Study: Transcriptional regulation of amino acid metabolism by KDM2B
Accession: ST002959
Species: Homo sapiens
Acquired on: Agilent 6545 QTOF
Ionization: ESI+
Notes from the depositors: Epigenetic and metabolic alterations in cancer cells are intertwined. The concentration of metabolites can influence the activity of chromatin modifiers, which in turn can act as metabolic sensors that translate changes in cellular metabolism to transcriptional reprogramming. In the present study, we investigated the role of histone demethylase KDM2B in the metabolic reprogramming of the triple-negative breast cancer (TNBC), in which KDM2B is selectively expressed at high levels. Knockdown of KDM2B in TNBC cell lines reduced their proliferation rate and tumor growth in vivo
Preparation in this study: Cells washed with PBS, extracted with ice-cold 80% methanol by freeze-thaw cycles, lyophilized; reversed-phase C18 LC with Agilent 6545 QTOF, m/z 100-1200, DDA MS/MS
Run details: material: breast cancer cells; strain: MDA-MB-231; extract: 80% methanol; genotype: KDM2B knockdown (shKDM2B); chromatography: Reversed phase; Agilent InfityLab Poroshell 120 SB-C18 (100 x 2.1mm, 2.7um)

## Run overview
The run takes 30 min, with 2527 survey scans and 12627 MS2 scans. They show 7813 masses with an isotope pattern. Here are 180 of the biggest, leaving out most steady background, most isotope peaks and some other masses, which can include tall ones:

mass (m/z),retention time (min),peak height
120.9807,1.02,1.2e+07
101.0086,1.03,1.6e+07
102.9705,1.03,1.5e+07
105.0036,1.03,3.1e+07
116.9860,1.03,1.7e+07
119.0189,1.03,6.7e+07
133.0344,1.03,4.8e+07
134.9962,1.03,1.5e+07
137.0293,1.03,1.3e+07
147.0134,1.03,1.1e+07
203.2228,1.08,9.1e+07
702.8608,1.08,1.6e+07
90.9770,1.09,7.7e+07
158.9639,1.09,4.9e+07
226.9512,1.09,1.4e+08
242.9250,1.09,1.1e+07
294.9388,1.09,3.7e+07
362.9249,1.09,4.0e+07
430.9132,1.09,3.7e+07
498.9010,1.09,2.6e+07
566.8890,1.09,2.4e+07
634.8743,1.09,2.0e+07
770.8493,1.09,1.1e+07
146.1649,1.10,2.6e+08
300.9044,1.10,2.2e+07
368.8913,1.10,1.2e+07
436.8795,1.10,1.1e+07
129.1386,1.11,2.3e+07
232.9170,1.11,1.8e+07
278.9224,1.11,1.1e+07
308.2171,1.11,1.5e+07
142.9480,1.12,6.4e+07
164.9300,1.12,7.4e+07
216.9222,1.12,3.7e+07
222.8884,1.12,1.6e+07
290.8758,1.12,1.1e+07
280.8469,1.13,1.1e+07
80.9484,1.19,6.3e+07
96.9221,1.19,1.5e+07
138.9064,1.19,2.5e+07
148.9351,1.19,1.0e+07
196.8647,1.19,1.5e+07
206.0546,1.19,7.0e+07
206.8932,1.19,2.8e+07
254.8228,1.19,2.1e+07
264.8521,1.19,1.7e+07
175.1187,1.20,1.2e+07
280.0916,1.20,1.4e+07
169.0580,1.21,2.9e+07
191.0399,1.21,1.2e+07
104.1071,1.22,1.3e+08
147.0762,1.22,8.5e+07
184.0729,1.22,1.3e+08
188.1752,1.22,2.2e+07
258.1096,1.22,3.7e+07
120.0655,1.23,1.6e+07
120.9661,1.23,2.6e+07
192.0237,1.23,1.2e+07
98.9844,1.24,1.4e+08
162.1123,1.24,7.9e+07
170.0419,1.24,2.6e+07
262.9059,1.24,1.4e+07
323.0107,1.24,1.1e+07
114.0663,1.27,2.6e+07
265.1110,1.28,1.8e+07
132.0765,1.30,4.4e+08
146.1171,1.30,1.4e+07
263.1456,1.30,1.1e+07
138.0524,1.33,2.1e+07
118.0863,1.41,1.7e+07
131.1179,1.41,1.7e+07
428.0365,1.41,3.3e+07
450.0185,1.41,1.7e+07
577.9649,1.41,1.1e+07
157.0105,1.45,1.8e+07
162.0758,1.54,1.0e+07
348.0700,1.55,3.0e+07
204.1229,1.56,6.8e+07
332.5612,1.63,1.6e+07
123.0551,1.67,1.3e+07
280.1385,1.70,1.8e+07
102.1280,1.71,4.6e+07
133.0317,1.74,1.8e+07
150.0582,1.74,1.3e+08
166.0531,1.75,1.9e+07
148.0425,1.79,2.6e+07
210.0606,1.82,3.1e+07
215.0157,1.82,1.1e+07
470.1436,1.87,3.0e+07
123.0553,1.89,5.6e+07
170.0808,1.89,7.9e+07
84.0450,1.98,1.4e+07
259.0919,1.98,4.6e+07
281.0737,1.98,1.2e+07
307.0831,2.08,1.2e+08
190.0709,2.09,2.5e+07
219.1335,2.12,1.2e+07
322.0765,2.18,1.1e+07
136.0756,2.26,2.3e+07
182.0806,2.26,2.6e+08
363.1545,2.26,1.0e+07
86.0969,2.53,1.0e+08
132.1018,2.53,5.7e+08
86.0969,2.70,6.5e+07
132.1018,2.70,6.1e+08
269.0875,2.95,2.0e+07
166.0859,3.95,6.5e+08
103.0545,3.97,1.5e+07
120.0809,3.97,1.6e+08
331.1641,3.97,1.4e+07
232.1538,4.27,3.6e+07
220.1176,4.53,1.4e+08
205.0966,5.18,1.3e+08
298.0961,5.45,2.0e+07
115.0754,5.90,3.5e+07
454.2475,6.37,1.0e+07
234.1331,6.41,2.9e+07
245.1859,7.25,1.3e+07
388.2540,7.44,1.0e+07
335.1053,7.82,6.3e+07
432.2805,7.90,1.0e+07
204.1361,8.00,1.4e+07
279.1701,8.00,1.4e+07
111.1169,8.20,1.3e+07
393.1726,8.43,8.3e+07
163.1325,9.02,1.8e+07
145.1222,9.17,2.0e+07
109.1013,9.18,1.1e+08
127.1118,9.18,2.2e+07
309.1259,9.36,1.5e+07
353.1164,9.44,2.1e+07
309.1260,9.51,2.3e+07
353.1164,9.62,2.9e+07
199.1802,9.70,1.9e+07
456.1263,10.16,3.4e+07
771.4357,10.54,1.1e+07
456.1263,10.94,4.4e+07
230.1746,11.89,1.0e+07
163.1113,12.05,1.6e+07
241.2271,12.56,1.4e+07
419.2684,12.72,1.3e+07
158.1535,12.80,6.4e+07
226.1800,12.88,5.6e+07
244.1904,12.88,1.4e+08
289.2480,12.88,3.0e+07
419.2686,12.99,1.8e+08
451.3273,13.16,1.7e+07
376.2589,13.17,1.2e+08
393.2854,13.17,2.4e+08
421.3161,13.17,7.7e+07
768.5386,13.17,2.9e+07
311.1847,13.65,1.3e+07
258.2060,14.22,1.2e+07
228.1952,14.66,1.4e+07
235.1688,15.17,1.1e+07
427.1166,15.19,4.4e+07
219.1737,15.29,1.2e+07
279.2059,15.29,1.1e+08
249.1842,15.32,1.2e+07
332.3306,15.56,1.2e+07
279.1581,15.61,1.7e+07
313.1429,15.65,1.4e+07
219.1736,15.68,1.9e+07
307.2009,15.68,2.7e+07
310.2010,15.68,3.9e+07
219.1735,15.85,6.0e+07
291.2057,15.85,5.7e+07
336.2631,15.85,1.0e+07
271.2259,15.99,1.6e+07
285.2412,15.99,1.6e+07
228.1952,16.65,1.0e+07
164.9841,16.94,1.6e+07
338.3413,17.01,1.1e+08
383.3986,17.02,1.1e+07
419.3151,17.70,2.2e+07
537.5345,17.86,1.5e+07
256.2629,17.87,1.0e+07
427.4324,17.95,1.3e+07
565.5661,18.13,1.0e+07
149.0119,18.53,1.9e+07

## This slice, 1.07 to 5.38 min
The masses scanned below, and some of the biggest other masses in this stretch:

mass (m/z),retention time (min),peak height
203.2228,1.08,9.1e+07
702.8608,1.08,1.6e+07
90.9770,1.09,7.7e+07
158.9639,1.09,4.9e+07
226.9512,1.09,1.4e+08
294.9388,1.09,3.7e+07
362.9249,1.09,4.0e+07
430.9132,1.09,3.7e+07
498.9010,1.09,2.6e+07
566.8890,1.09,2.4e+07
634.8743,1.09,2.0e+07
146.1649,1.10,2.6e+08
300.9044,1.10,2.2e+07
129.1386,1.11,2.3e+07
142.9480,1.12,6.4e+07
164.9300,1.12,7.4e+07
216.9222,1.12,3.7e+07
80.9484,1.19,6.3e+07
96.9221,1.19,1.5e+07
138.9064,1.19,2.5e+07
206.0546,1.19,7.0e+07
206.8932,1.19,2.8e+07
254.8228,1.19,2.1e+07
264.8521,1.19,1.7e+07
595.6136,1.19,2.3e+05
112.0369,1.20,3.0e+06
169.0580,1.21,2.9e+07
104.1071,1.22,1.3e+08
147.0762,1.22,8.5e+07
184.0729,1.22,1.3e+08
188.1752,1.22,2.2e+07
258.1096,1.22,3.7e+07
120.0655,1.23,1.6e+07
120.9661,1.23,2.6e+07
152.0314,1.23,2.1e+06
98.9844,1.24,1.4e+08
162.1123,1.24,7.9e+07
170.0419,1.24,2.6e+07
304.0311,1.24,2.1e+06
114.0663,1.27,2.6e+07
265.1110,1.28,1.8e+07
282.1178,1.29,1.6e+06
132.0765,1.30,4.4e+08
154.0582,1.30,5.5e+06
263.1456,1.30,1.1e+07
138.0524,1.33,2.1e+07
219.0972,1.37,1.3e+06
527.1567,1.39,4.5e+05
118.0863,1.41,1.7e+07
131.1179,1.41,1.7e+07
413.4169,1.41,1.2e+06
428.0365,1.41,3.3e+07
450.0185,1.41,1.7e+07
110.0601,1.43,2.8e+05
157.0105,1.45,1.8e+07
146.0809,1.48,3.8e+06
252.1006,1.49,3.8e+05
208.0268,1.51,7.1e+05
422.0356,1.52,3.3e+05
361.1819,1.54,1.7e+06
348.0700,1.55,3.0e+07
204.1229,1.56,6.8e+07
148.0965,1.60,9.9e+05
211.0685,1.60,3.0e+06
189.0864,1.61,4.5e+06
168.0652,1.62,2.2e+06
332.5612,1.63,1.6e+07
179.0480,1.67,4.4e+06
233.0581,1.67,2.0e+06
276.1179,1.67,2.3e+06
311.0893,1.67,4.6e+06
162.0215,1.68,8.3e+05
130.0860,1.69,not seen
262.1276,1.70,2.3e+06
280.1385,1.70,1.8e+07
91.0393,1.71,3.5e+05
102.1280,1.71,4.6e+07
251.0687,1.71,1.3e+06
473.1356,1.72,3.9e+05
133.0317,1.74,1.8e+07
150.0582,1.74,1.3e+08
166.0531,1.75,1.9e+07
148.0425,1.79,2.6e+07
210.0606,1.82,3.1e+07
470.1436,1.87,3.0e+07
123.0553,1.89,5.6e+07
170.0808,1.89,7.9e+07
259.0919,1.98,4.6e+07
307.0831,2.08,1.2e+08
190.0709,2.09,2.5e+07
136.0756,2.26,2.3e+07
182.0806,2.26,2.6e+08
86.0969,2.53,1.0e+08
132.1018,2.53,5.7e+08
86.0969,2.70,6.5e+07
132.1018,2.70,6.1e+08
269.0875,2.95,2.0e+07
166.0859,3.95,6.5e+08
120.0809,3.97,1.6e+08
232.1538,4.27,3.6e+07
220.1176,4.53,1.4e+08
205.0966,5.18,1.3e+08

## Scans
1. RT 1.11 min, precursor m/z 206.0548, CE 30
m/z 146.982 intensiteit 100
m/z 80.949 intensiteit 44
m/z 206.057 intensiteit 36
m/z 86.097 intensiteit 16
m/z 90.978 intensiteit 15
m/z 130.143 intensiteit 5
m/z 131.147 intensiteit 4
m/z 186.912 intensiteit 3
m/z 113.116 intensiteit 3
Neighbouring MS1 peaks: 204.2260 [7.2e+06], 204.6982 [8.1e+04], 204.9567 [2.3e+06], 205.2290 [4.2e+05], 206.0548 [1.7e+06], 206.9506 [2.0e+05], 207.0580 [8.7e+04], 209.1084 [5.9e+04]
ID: [M+Na]+ of C5H14NO4P, probably Phosphocholine, C[N+](C)(C)CCOP(=O)([O-])O. Class: Organic phosphoric acids and derivatives.
Assigned peaks: m/z 86.097 C5H12N+ | m/z 146.982 C2H5NaO4P+ (loss of C3H9N) | m/z 206.057 precursor
Ranked candidates for C5H14NO4P [M+Na]+: Phosphocholine, C[N+](C)(C)CCOP(=O)([O-])O 73% | not listed 27%

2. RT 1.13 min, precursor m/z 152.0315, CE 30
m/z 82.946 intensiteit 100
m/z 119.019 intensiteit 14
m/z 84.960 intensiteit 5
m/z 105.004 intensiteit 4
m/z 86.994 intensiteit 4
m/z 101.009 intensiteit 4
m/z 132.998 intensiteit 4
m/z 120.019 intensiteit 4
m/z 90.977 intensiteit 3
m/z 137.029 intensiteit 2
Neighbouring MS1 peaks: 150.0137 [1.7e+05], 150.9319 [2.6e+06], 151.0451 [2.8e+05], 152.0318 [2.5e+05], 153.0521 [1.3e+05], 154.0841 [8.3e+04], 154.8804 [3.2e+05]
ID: The ion is C5H7NNaO3+. This ion alone may not settle the call. Much of the strong signal is not assigned to this ion.

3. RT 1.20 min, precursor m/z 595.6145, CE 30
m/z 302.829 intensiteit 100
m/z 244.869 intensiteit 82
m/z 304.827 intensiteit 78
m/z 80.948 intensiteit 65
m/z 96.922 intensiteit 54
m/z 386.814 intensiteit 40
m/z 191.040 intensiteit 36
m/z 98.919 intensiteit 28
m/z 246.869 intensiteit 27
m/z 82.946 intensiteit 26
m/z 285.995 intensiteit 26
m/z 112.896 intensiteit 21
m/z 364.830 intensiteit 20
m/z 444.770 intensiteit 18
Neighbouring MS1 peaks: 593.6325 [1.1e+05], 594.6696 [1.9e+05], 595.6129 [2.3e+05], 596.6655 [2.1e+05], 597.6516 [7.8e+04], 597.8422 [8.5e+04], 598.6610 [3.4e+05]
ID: Reads as inorganic or metal-containing ion.

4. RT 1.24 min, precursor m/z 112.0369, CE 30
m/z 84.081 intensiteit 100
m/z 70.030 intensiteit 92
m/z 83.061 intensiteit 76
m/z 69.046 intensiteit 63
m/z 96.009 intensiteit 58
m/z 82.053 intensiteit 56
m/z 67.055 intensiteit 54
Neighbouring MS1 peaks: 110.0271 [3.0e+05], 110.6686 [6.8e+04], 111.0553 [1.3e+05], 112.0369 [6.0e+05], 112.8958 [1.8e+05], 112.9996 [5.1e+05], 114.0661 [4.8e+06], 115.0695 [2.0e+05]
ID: Ion formula probably C3H7NNaO2+. This ion alone may not settle the call.

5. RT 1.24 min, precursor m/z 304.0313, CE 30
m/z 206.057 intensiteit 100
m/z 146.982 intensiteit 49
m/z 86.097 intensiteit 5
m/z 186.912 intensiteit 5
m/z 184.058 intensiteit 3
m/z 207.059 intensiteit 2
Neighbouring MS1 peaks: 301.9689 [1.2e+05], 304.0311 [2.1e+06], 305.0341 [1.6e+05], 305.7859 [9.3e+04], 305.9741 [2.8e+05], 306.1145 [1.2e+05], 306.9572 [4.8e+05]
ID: Neutral losses: H3PO4 to 206.057. Small ions: 86.097 C5H12N+. No formula scored well. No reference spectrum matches.

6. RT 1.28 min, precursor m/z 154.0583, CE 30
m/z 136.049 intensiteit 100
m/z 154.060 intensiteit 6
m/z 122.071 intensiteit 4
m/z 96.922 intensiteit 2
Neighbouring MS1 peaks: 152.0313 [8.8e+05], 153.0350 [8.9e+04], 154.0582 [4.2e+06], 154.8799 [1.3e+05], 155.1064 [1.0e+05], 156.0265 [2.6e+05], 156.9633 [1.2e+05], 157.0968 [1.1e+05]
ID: [M+Na]+ of C4H9N3O2, probably Creatine, CN(CC(=O)O)C(=N)N. Class: Carboxylic acids and derivatives.
Assigned peaks: m/z 136.049 C4H7N3NaO+ (loss of H2O) | m/z 154.060 precursor
Ranked candidates for C4H9N3O2 [M+Na]+: Creatine, CN(CC(=O)O)C(=N)N 78% | 2-carbamimidamidopropanoic acid, CC(NC(=N)N)C(=O)O 5% | not listed 17%

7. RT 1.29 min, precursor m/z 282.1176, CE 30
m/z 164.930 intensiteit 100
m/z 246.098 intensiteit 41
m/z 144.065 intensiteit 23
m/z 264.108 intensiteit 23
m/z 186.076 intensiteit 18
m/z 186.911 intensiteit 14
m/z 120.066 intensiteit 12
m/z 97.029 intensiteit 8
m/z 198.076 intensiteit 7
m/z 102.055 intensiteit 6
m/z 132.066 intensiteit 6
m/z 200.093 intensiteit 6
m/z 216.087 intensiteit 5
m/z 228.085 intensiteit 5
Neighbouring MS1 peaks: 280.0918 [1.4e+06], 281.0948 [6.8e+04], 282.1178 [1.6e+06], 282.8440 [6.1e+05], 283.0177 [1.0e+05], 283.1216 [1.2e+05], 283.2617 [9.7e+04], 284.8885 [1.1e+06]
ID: C10H20NO8+; most likely C10H19NO8 as [M+H]+. No structure assigned.

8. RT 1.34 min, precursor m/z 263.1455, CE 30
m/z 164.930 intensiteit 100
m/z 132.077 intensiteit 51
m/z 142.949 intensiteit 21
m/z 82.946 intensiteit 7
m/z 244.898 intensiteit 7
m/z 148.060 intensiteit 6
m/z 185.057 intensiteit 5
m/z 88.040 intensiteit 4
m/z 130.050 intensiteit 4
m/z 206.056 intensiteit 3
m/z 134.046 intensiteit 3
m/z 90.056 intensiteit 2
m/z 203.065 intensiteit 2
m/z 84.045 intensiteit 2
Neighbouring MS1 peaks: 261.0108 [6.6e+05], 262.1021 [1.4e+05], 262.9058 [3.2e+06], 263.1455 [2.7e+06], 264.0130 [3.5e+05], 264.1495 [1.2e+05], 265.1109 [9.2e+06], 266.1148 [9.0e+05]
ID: Elutes with scan 6, and the two masses fit one molecule, C4H9N3O2, as [M+Na]+ there and [2M+H]+ here. The ion is then C8H19N6O4+.

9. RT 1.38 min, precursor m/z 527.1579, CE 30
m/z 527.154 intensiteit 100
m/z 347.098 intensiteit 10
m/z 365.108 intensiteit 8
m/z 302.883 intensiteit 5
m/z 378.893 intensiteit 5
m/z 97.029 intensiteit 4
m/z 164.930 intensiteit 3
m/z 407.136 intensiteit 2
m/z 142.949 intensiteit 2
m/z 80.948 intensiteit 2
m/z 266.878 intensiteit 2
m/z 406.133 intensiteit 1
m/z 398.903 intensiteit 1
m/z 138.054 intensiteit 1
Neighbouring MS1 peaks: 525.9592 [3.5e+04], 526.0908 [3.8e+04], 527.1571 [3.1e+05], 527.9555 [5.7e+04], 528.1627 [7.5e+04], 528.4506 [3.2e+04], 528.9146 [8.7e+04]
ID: Neutral losses: C6H10O5 to 365.108, C6H12O6 to 347.098. Small ions: 97.029 C5H5O2+. No formula scored well. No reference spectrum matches.

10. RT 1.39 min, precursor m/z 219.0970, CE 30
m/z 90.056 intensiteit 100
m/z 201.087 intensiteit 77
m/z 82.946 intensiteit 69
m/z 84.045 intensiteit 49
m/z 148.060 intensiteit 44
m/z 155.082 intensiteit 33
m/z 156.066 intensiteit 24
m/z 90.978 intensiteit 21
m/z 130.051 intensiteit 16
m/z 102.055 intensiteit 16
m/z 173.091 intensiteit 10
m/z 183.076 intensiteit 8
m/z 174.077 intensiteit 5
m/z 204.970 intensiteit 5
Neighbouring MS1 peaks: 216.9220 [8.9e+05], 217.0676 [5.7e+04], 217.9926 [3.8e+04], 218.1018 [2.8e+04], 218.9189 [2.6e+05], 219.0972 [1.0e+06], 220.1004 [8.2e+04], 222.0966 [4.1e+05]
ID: Tentatively r-glutamyl alanine, CC(NC(=O)C(N)CCC(=O)O)C(=O)O or a related isomer (C8H14N2O5, [M+H]+).
Assigned peaks: m/z 84.045 C4H6NO+ | m/z 90.056 C3H8NO2+ | m/z 102.055 C4H8NO2+ | m/z 130.051 C5H8NO3+ (loss of C3H7NO2) | m/z 155.082 C7H11N2O2+ (loss of CH2O2 + H2O) | m/z 156.066 C7H10NO3+ (loss of CH5NO2) | m/z 174.077 C7H12NO4+ (loss of CH3NO) | m/z 183.076 C8H11N2O3+ (loss of 2 H2O) | m/z 201.087 C8H13N2O4+ (loss of H2O)

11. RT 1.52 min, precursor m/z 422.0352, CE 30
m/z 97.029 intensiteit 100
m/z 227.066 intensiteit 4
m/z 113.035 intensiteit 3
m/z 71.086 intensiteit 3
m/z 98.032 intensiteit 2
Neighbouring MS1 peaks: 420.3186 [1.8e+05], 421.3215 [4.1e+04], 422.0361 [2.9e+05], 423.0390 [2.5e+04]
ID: [M+NH4]+ of C9H14N2O12P2, probably Uridine 5'-diphosphate, O=c1ccn(C2OC(COP(=O)(O)OP(=O)(O)O)C(O)C2O)c(=O)[nH]1. Class: Pyrimidine nucleotides.
Assigned peaks: m/z 97.029 C5H5O2+ | m/z 227.066 C9H11N2O5+
Ranked candidates for C9H14N2O12P2 [M+NH4]+: Uridine 5'-diphosphate, O=c1ccn(C2OC(COP(=O)(O)OP(=O)(O)O)C(O)C2O)c(=O)[nH]1 87% | not listed 13%

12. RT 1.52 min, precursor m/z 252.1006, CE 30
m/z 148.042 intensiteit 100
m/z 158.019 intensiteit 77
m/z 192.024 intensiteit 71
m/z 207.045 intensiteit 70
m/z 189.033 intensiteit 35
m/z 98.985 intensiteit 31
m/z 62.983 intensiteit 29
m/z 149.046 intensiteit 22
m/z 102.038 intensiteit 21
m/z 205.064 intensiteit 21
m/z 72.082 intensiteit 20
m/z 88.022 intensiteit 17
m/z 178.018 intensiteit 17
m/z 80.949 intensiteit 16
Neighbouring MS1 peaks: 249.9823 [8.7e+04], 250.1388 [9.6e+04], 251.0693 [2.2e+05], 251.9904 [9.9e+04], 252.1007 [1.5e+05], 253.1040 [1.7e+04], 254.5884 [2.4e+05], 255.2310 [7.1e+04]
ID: Neutral losses: C2H7N to 207.045. No formula scored well. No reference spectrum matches.

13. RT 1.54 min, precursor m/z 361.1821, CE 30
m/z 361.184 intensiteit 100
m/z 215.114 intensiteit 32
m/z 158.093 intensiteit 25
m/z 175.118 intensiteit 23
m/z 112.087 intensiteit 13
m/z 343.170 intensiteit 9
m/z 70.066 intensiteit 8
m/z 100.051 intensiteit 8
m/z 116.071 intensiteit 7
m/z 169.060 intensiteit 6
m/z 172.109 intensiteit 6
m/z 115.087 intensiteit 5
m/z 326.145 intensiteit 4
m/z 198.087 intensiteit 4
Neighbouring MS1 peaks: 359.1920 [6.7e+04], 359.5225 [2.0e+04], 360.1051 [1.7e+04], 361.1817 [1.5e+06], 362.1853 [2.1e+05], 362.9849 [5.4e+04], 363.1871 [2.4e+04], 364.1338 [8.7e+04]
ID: C13H25N6O6+; most likely C13H24N6O6 as [M+H]+. No structure assigned. Class: Polypeptides.
Assigned peaks: m/z 70.066 C4H8N+ | m/z 100.051 C3H6N3O+ | m/z 112.087 C5H10N3+ | m/z 115.087 C5H11N2O+ | m/z 116.071 C5H10NO2+ | m/z 158.093 C6H12N3O2+ | m/z 169.060 C5H7N5O2+• | m/z 172.109 C7H14N3O2+ | m/z 198.087 C6H10N6O2+• | m/z 215.114 C8H15N4O3+ | m/z 361.184 precursor

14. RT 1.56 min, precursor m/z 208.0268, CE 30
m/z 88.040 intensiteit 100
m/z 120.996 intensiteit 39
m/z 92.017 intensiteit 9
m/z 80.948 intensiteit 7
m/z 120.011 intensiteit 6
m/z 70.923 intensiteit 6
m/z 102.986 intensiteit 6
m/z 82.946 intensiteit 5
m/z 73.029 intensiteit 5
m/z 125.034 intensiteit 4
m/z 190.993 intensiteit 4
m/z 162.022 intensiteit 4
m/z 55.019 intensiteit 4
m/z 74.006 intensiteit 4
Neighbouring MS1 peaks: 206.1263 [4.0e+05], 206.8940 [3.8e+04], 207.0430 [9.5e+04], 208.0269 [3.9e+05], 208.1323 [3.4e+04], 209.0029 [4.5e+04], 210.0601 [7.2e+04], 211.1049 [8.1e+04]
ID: The ion is C6H10NO5S+. Class: Carboxylic acids and derivatives.
Assigned peaks: m/z 55.019 C3H3O+ | m/z 73.029 C3H5O2+ | m/z 88.040 C3H6NO2+ | m/z 92.017 C2H6NOS+ | m/z 102.986 C3H3O2S+ | m/z 120.011 C3H6NO2S+ (loss of C3H4O3) | m/z 120.996 C3H5O3S+ (loss of C3H5NO2) | m/z 162.022 C5H8NO3S+ (loss of CH2O2)

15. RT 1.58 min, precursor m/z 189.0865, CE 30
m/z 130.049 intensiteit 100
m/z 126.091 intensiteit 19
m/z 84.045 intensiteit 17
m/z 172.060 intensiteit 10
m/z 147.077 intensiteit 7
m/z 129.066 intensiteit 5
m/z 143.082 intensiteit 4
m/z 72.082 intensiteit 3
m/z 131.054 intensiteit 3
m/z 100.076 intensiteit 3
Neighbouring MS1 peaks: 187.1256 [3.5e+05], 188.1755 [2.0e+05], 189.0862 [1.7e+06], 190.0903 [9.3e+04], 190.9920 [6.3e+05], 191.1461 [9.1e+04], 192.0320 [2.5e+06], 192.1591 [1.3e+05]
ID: The ion is C7H13N2O4+. Class: Carboxylic acids and derivatives.
Assigned peaks: m/z 84.045 C4H6NO+ | m/z 129.066 C5H9N2O2+ (loss of C2H4O2) | m/z 130.049 C5H8NO3+ (loss of C2H5NO) | m/z 147.077 C5H11N2O3+ (loss of C2H2O)

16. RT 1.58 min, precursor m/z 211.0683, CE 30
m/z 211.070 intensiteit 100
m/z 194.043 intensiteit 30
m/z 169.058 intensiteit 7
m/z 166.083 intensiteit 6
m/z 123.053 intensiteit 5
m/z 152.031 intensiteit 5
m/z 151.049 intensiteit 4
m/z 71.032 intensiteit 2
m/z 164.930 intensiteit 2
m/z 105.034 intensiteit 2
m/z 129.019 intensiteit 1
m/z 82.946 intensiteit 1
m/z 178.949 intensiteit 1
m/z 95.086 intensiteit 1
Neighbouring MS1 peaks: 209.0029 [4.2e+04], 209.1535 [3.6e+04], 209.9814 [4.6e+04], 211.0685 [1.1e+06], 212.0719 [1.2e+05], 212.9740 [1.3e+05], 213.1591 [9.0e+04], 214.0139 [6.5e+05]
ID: [M+Na]+ of C7H12N2O4: Aceglutamide, CC(=O)NC(CCC(N)=O)C(=O)O.
Assigned peaks: m/z 95.086 C7H11+ | m/z 105.034 C7H5O+ | m/z 123.053 C4H8N2NaO+ (loss of C3H4O3) | m/z 129.019 C5H5O4+ (loss of C2H7N2Na) | m/z 151.049 C5H8N2NaO2+ (loss of C2H4O2) | m/z 152.031 C5H7NNaO3+ (loss of C2H5NO) | m/z 194.043 C7H9NNaO4+ (loss of NH3) | m/z 211.070 precursor
Ranked candidates for C7H12N2O4 [M+Na]+: Aceglutamide, CC(=O)NC(CCC(N)=O)C(=O)O 90% | not listed 10%

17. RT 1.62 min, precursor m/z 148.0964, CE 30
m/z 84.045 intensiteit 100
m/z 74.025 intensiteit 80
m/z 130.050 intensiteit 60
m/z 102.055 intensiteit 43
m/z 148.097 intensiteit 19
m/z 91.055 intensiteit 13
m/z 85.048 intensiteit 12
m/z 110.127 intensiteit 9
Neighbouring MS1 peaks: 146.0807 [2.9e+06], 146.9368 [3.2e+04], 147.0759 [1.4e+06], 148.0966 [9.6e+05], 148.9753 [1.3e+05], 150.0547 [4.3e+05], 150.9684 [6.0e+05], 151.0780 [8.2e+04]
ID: The ion is C6H14NO3+. Class: Carboxylic acids and derivatives.
Assigned peaks: m/z 74.025 C2H4NO2+ (loss of C4H10O) | m/z 84.045 C4H6NO+ | m/z 102.055 C4H8NO2+ (loss of C2H6O) | m/z 148.097 precursor

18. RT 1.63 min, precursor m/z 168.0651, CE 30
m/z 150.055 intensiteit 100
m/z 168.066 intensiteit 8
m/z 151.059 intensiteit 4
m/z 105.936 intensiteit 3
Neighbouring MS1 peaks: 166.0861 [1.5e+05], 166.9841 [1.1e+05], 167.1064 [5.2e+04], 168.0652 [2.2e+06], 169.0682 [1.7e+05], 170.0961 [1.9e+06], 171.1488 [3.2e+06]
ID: C8H10NO3+; most likely C8H9NO3 as [M+H]+. No structure assigned.
Assigned peaks: m/z 150.055 C8H8NO2+ (loss of H2O) | m/z 168.066 precursor
Ranked candidates for C8H9NO3 [M+H]+: Pyridoxal, Cc1ncc(CO)c(C=O)c1O 28% | 2-amino-4-methoxybenzoic acid, COc1ccc(C(=O)O)c(N)c1 5% | 4-Methyl-3-hydroxyanthranilic acid, Cc1ccc(C(=O)O)c(N)c1O 4% | 2-Amino-3-methoxybenzoic acid, COc1cccc(C(=O)O)c1N 4% | not listed 59%

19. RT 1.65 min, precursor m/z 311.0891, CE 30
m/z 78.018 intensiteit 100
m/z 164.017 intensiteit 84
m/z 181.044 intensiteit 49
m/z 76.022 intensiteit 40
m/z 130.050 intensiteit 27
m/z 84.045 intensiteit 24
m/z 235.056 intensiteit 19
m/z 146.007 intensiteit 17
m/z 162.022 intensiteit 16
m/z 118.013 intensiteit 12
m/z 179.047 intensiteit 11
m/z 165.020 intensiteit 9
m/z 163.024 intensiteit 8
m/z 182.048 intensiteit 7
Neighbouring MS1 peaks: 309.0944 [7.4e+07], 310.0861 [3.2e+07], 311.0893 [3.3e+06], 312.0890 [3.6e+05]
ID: Neutral losses: C5H8O4 to 179.047. Small ions: 84.045 C4H6NO+. Often a marker: 84.045 (glutamate or glutamine fragment); isomers are possible. No formula scored well. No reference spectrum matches.

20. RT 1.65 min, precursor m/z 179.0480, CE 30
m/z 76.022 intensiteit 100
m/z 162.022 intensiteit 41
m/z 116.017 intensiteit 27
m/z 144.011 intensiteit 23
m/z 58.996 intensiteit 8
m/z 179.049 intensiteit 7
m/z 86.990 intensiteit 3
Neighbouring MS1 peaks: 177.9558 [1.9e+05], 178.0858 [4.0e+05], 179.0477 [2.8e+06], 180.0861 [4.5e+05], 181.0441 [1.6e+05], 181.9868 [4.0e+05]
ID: Level 2: Cys-gly | C5H10N2O3S | [M+H]+ | OC(=NCC(=O)O)C(N)CS. Compound class: Organic acids and derivatives / Carboxylic acids and derivatives.
Assigned peaks: m/z 58.996 C2H3S+ | m/z 76.022 C2H6NS+ | m/z 86.990 C3H3OS+ (loss of C2H8N2O2) | m/z 116.017 C4H6NOS+ (loss of CH5NO2) | m/z 144.011 C5H6NO2S+ (loss of H2O + NH3) | m/z 162.022 C5H8NO3S+ (loss of NH3) | m/z 179.049 precursor

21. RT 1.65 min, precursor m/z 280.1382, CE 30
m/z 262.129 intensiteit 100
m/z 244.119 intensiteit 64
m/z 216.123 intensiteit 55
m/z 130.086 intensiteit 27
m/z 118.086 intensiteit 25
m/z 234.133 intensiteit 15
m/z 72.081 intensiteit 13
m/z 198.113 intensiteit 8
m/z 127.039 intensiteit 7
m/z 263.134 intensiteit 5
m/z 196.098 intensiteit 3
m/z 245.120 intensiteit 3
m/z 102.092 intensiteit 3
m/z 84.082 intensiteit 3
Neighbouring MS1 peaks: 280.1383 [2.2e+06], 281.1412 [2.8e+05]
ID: Level 3: related to the [M+H]+ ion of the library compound, CC(C)CC(NC(C=O)C(O)C(O)C(O)CO)C(=O)O, with -CH2 (-14.0157 Da). Likely C11H21NO7, observed as [M+H]+. Treat the relationship as a lead only.
Assigned peaks: m/z 72.081 C4H10N+ | m/z 118.086 C5H12NO2+ | m/z 127.039 C6H7O3+ | m/z 196.098 C10H14NO3+ | m/z 198.113 C10H16NO3+ | m/z 216.123 C10H18NO4+ (loss of CH2O2 + H2O) | m/z 244.119 C11H18NO5+ (loss of 2 H2O) | m/z 262.129 C11H20NO6+ (loss of H2O)

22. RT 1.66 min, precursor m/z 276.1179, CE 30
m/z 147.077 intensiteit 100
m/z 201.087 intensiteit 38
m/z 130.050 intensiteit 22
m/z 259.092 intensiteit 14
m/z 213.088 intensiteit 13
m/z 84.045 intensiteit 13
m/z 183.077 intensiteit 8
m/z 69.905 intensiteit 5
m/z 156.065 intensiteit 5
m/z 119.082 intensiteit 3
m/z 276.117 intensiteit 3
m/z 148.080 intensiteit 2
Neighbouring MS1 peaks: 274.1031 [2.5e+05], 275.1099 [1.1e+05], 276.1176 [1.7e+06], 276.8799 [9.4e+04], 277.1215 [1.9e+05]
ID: The ion is C10H18N3O6+. Class: Carboxylic acids and derivatives.
Assigned peaks: m/z 84.045 C4H6NO+ | m/z 130.050 C5H8NO3+ | m/z 147.077 C5H11N2O3+ | m/z 156.065 C7H10NO3+ | m/z 183.077 C8H11N2O3+ (loss of C2H7NO3) | m/z 201.087 C8H13N2O4+ (loss of C2H5NO2) | m/z 213.088 C9H13N2O4+ (loss of CH5NO2) | m/z 259.092 C10H15N2O6+ (loss of NH3) | m/z 276.117 precursor

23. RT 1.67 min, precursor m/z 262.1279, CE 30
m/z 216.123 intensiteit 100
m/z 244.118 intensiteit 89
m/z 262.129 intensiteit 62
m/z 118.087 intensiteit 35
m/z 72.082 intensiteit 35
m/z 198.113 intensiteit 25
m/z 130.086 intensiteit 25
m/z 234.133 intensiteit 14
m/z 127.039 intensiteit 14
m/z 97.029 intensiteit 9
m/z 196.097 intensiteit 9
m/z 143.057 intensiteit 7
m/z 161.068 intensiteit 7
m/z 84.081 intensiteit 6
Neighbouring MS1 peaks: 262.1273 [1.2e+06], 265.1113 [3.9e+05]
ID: Comes out with scan 21, and together they fit one molecule, C11H21NO7, as [M+H]+ there and [M+H-H2O]+ here. That would make the ion C11H20NO6+.
Assigned peaks: m/z 72.082 C4H10N+ | m/z 84.081 C5H10N+ | m/z 97.029 C5H5O2+ | m/z 118.087 C5H12NO2+ | m/z 127.039 C6H7O3+ | m/z 130.086 C6H12NO2+ | m/z 196.097 C10H14NO3+ | m/z 198.113 C10H16NO3+ (loss of CH2O2 + H2O) | m/z 216.123 C10H18NO4+ (loss of CH2O2) | m/z 244.118 C11H18NO5+ (loss of H2O) | m/z 262.129 precursor

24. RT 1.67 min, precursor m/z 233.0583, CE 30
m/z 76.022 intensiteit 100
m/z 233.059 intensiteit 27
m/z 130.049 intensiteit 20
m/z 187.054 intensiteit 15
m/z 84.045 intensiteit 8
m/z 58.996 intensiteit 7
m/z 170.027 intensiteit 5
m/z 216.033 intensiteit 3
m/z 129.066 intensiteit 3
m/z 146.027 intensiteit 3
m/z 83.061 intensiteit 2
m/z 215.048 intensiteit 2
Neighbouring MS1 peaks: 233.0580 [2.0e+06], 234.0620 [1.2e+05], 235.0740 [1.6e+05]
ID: The ion is C8H13N2O4S+. Class: Carboxylic acids and derivatives.
Assigned peaks: m/z 58.996 C2H3S+ | m/z 76.022 C2H6NS+ | m/z 84.045 C4H6NO+ | m/z 130.049 C5H8NO3+ | m/z 170.027 C7H8NO2S+ (loss of CH5NO2) | m/z 187.054 C7H11N2O2S+ (loss of CH2O2) | m/z 233.059 precursor

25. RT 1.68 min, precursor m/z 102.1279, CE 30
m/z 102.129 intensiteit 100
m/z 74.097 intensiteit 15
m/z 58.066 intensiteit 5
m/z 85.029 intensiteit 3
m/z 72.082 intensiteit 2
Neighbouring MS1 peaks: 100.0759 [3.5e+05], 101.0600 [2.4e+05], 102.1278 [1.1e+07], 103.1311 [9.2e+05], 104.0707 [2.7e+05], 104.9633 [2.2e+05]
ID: [M+H]+ of C6H15N, probably Triethylamine, CCN(CC)CC. Class: Organonitrogen compounds.
Assigned peaks: m/z 58.066 C3H8N+ (loss of C3H8) | m/z 72.082 C4H10N+ (loss of C2H6) | m/z 74.097 C4H12N+ (loss of C2H4) | m/z 102.129 precursor
Ranked candidates for C6H15N [M+H]+: Triethylamine, CCN(CC)CC 77% | not listed 23%

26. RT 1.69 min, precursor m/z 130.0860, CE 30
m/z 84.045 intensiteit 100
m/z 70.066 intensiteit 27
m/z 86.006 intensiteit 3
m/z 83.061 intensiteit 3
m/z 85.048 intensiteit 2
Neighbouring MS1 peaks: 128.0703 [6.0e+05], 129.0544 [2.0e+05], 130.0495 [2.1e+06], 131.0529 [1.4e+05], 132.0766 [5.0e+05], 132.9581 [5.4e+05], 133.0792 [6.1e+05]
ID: The ion is C6H12NO2+. May be an in-source fragment.
Assigned peaks: m/z 70.066 C4H8N+ (loss of C2H4O2) | m/z 84.045 C4H6NO+ (loss of C2H6O)

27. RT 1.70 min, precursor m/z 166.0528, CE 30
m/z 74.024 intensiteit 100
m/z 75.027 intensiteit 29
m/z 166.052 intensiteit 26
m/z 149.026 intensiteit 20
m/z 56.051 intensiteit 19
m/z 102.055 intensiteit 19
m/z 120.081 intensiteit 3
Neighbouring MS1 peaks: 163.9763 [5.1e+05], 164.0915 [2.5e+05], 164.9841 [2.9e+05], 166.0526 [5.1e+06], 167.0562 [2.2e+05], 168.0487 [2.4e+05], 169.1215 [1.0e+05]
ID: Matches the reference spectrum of Methionine sulfoxide. Formula C5H11NO3S, ion [M+H]+, structure CS(=O)CCC(N)C(=O)O.
Assigned peaks: m/z 56.051 C3H6N+ | m/z 74.024 C2H4NO2+ (loss of C3H8OS) | m/z 102.055 C4H8NO2+ (loss of CH4OS) | m/z 149.026 C5H9O3S+ (loss of NH3) | m/z 166.052 precursor

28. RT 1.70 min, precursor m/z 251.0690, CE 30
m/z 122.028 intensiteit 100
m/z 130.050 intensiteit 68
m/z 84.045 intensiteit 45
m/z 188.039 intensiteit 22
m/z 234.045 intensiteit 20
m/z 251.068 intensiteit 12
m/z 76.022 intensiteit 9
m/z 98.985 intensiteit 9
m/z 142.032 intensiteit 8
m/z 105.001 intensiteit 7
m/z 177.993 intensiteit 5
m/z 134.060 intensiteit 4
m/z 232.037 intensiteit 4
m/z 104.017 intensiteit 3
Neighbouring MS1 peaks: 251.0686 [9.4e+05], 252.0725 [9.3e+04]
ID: Neutral formula C8H14N2O5S ([M+H]+); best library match gamma-Glutamylcysteine, SMILES NC(CCC(=O)NC(CS)C(=O)O)C(=O)O. Regioisomers cannot be ruled out by MS2. Compound class: Organic acids and derivatives / Carboxylic acids and derivatives.
Assigned peaks: m/z 76.022 C2H6NS+ | m/z 84.045 C4H6NO+ | m/z 105.001 C3H5O2S+ | m/z 122.028 C3H8NO2S+ | m/z 130.050 C5H8NO3+ | m/z 142.032 C6H8NOS+ | m/z 188.039 C7H10NO3S+ (loss of CH5NO2) | m/z 234.045 C8H12NO5S+ (loss of NH3) | m/z 251.068 precursor

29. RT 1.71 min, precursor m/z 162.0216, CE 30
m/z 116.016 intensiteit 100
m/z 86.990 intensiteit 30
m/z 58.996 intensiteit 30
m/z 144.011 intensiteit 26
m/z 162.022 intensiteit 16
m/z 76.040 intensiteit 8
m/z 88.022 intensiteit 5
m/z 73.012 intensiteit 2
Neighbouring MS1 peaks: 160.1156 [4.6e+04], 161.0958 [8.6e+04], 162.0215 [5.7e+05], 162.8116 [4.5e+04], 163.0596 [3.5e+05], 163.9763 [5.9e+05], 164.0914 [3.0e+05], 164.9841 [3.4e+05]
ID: Comes out with scan 20, and together they fit one molecule, C5H10N2O3S, as [M+H]+ there and [M+H-NH3]+ here. The ion is then C5H8NO3S+.
Assigned peaks: m/z 58.996 C2H3S+ | m/z 76.040 C2H6NO2+ (loss of C3H2OS) | m/z 86.990 C3H3OS+ (loss of C2H5NO2) | m/z 88.022 C3H6NS+ (loss of C2H2O3) | m/z 116.016 C4H6NOS+ (loss of CH2O2) | m/z 144.011 C5H6NO2S+ (loss of H2O) | m/z 162.022 precursor

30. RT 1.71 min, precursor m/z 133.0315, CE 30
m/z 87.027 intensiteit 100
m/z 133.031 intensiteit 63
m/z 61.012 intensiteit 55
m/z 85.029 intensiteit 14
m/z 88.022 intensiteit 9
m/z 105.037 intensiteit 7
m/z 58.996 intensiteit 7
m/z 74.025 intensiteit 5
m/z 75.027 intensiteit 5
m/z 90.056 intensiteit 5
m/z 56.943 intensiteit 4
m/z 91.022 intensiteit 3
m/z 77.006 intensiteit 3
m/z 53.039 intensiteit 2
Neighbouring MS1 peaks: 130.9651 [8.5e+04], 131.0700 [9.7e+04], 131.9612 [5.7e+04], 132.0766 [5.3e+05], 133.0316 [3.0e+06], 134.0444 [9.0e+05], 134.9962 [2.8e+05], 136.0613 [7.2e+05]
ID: C5H9O2S+; most likely C5H8O2S as [M+H]+. No structure assigned.
Assigned peaks: m/z 58.996 C2H3S+ (loss of C3H6O2) | m/z 61.012 C2H5S+ (loss of C3H4O2) | m/z 75.027 C3H7S+ (loss of C2H2O2) | m/z 85.029 C4H5O2+ (loss of CH4S) | m/z 87.027 C4H7S+ (loss of CH2O2) | m/z 105.037 C4H9OS+ (loss of CO) | m/z 133.031 precursor
Ranked candidates for C5H8O2S [M+H]+: 3-methylsulfanyloxolan-2-one, CSC1CCOC1=O 42% | not listed 58%

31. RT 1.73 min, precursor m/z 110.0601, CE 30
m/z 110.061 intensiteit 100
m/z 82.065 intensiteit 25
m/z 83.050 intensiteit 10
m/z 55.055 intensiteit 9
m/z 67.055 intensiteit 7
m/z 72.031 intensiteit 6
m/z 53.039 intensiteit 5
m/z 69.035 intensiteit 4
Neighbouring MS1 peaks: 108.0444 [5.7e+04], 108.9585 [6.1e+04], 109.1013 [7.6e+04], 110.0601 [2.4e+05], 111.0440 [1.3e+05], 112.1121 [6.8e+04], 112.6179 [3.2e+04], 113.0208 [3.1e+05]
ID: The ion is C6H8NO+.
Assigned peaks: m/z 53.039 C4H5+ (loss of C2H3NO) | m/z 55.055 C4H7+ (loss of C2HNO) | m/z 67.055 C5H7+ (loss of HNCO) | m/z 82.065 C5H8N+ (loss of CO) | m/z 83.050 C5H7O+ (loss of HCN) | m/z 110.061 precursor

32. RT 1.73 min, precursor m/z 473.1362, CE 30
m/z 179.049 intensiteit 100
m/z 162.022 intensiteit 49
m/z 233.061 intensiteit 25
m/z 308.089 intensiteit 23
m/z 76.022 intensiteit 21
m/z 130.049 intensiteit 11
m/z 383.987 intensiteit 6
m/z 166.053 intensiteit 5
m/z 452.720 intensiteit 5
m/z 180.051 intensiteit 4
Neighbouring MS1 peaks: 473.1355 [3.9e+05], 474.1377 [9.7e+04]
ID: Candidate ion formulas, none certain: C23H25N2O7S+, score 0.55. Top candidate: [M+H]+ of C23H24N2O7S. Assuming C23H25N2O7S+: fragment formulas: 130.049 C5H8NO3+, 76.022 C2H6NS+. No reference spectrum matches.

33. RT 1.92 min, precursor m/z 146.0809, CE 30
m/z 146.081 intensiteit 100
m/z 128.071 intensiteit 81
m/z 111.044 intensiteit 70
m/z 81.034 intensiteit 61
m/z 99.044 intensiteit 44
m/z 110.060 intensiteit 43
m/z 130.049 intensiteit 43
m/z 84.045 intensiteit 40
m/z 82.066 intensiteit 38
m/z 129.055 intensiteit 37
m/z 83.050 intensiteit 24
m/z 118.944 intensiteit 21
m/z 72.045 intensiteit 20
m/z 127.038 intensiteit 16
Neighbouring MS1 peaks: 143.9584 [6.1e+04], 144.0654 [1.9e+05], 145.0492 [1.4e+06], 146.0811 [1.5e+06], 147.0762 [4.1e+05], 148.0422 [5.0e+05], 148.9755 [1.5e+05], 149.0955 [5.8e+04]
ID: The ion is C6H12NO3+.
Assigned peaks: m/z 72.045 C3H6NO+ (loss of C3H6O2) | m/z 81.034 C5H5O+ | m/z 82.066 C5H8N+ (loss of CH2O2 + H2O) | m/z 83.050 C5H7O+ (loss of CH5NO2) | m/z 84.045 C4H6NO+ (loss of C2H6O2) | m/z 99.044 C5H7O2+ (loss of CH5NO) | m/z 110.060 C6H8NO+ (loss of 2 H2O) | m/z 111.044 C6H7O2+ (loss of H2O + NH3) | m/z 128.071 C6H10NO2+ (loss of H2O) | m/z 129.055 C6H9O3+ (loss of NH3) | m/z 130.049 C5H8NO3+ (loss of CH4) | m/z 146.081 precursor

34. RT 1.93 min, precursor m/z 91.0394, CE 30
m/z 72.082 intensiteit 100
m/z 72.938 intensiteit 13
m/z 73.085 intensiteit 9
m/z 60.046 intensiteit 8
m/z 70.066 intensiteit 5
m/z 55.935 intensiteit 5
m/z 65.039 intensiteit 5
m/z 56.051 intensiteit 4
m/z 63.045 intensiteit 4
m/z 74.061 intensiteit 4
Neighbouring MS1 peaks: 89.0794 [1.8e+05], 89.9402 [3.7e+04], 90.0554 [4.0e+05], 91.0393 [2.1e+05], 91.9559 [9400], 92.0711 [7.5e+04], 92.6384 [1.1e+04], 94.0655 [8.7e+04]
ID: No formula scored well. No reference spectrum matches.

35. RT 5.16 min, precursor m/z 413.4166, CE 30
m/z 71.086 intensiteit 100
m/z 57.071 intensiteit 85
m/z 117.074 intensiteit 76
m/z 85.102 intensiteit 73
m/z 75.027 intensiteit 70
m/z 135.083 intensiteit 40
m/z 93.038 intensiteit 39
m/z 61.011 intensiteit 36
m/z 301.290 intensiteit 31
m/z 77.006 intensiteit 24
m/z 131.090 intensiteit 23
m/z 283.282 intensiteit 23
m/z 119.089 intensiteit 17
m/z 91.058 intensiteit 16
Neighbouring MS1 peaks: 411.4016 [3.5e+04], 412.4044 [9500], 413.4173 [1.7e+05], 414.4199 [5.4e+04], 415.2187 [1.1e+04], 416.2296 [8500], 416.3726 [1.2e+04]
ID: Small ions: 85.102 C6H13+, 71.086 C5H11+. No formula scored well. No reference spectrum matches.

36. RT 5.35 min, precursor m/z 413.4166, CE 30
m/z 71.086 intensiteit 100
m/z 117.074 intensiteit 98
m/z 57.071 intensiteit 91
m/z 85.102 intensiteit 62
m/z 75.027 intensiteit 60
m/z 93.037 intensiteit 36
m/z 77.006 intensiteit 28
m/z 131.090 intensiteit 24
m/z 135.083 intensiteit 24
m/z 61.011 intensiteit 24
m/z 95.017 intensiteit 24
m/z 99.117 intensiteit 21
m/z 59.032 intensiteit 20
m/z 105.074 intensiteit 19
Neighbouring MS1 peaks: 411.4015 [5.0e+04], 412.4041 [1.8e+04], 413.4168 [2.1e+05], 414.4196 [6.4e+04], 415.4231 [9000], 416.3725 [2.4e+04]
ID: Small ions: 99.117 C7H15+, 85.102 C6H13+, 71.086 C5H11+. No formula scored well. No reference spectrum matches.

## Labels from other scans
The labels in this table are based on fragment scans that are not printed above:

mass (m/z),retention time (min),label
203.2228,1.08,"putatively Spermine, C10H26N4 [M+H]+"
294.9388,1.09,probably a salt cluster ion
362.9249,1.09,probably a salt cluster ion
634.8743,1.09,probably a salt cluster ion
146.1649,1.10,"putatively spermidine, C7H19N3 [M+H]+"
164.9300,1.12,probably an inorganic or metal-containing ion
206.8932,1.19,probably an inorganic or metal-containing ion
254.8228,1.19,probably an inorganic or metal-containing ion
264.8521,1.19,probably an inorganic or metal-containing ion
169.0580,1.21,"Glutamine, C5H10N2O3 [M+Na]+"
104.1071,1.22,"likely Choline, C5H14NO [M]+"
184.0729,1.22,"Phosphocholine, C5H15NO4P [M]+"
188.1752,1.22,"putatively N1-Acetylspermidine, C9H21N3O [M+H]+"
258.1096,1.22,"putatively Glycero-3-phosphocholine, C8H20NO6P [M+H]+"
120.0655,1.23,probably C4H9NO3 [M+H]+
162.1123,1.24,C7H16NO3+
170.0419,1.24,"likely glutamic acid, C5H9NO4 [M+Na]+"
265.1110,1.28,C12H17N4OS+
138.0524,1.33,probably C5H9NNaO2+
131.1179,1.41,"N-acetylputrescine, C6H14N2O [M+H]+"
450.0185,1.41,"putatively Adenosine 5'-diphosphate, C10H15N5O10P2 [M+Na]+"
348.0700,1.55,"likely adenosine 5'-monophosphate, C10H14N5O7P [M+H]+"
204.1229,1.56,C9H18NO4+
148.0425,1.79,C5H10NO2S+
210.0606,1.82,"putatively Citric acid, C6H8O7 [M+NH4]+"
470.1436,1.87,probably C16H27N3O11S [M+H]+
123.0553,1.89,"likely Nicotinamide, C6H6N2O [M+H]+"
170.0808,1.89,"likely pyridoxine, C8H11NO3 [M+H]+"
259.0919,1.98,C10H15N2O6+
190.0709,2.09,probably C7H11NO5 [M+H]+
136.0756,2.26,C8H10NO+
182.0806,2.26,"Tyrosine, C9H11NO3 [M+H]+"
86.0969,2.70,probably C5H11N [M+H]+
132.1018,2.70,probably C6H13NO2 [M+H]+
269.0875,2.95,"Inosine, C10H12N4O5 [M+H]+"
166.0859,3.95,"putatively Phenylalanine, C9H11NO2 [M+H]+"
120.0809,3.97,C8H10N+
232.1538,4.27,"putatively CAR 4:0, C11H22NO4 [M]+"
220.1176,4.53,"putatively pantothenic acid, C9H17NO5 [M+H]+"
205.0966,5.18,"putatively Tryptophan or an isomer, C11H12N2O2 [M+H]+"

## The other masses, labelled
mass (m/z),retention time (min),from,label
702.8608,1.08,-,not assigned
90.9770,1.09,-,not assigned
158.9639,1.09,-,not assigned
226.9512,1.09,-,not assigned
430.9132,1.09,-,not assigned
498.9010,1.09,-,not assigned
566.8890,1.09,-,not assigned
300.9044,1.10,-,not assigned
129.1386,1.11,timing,probably [M+H-NH3]+ of the molecule that gives 146.1649 (putatively spermidine)
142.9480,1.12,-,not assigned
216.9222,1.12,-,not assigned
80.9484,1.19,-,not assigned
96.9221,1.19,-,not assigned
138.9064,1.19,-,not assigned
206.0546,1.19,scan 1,"likely Phosphocholine, C5H14NO4P [M+Na]+"
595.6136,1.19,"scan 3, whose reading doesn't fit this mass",not assigned
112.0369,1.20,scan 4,tentatively C3H7NNaO2+
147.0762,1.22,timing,probably [M+H]+ of the molecule that gives 169.0580 (Glutamine)
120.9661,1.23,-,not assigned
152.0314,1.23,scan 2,probably C5H7NNaO3+ (the spectrum may be mixed)
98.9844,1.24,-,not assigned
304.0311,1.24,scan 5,not assigned
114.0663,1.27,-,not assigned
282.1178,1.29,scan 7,probably C10H19NO8 [M+H]+
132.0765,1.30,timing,probably [M+H]+ of the molecule that gives 154.0582 (likely Creatine)
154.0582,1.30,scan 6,"likely Creatine, C4H9N3O2 [M+Na]+"
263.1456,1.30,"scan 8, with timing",probably [2M+H]+ of the molecule that gives 154.0582 (likely Creatine)
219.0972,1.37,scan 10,"tentatively r-glutamyl alanine or an isomer, C8H14N2O5 [M+H]+"
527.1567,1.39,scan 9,not assigned
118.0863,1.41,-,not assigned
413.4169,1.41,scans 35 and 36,not assigned
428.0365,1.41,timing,probably [M+H]+ of the molecule that gives 450.0185 (putatively Adenosine 5'-diphosphate)
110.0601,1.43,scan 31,C6H8NO+
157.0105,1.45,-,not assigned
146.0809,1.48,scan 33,C6H12NO3+
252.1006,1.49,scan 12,not assigned
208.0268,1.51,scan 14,C6H10NO5S+
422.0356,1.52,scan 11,"likely Uridine 5'-diphosphate, C9H14N2O12P2 [M+NH4]+"
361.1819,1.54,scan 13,probably C13H24N6O6 [M+H]+
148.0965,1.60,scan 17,C6H14NO3+
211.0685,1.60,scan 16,"Aceglutamide, C7H12N2O4 [M+Na]+"
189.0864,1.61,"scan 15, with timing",probably [M+H]+ of the molecule that gives 211.0685 (Aceglutamide)
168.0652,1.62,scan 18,probably C8H9NO3 [M+H]+
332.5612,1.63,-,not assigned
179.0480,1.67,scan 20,"putatively Cys-gly, C5H10N2O3S [M+H]+"
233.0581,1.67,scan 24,C8H13N2O4S+
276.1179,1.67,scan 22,C10H18N3O6+
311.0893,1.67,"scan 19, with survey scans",probably an isotope peak of 308.0901
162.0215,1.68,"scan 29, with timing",probably [M+H-NH3]+ of the molecule that gives 179.0480 (putatively Cys-gly)
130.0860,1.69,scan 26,"C6H12NO2+ (not in the survey scan, so doubtful)"
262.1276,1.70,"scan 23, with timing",probably [M+H-H2O]+ of the molecule that gives 280.1385 (C11H21NO7)
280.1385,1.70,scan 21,probably C11H21NO7 [M+H]+
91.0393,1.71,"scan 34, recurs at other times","not assigned (perhaps background, or a peak's tail)"
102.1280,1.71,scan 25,"likely Triethylamine, C6H15N [M+H]+, usually a lab contaminant"
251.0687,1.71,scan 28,"putatively gamma-Glutamylcysteine, C8H14N2O5S [M+H]+"
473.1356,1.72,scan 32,not assigned
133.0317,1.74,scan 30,probably C5H8O2S [M+H]+
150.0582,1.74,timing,probably [M+NH4]+ of the molecule that gives 133.0317 (C5H8O2S)
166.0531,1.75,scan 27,"putatively Methionine sulfoxide, C5H11NO3S [M+H]+"
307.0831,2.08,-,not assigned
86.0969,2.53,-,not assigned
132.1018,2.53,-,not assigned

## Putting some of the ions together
- At 1.10 min, 2 masses probably come from one molecule, putatively spermidine (C7H19N3): 146.1649 [M+H]+ and 129.1386 [M+H-NH3]+.
- At 1.21 min, 2 masses probably come from one molecule, Glutamine (C5H10N2O3): 169.0580 [M+Na]+ and 147.0762 [M+H]+.
- At 1.30 min, 3 masses probably come from one molecule, likely Creatine (C4H9N3O2): 154.0582 [M+Na]+, 132.0765 [M+H]+ and 263.1456 [2M+H]+.
- At 1.41 min, 2 masses probably come from one molecule, putatively Adenosine 5'-diphosphate (C10H15N5O10P2): 450.0185 [M+Na]+ and 428.0365 [M+H]+.
- At 1.60 min, 2 masses probably come from one molecule, Aceglutamide (C7H12N2O4): 211.0685 [M+Na]+ and 189.0864 [M+H]+.
- At 1.67 min, 2 masses probably come from one molecule, putatively Cys-gly (C5H10N2O3S): 179.0480 [M+H]+ and 162.0215 [M+H-NH3]+.
- At 1.70 min, 2 masses probably come from one molecule, C11H21NO7: 280.1385 [M+H]+ and 262.1276 [M+H-H2O]+.
- At 1.74 min, 2 masses probably come from one molecule, C5H8O2S: 133.0317 [M+H]+ and 150.0582 [M+NH4]+.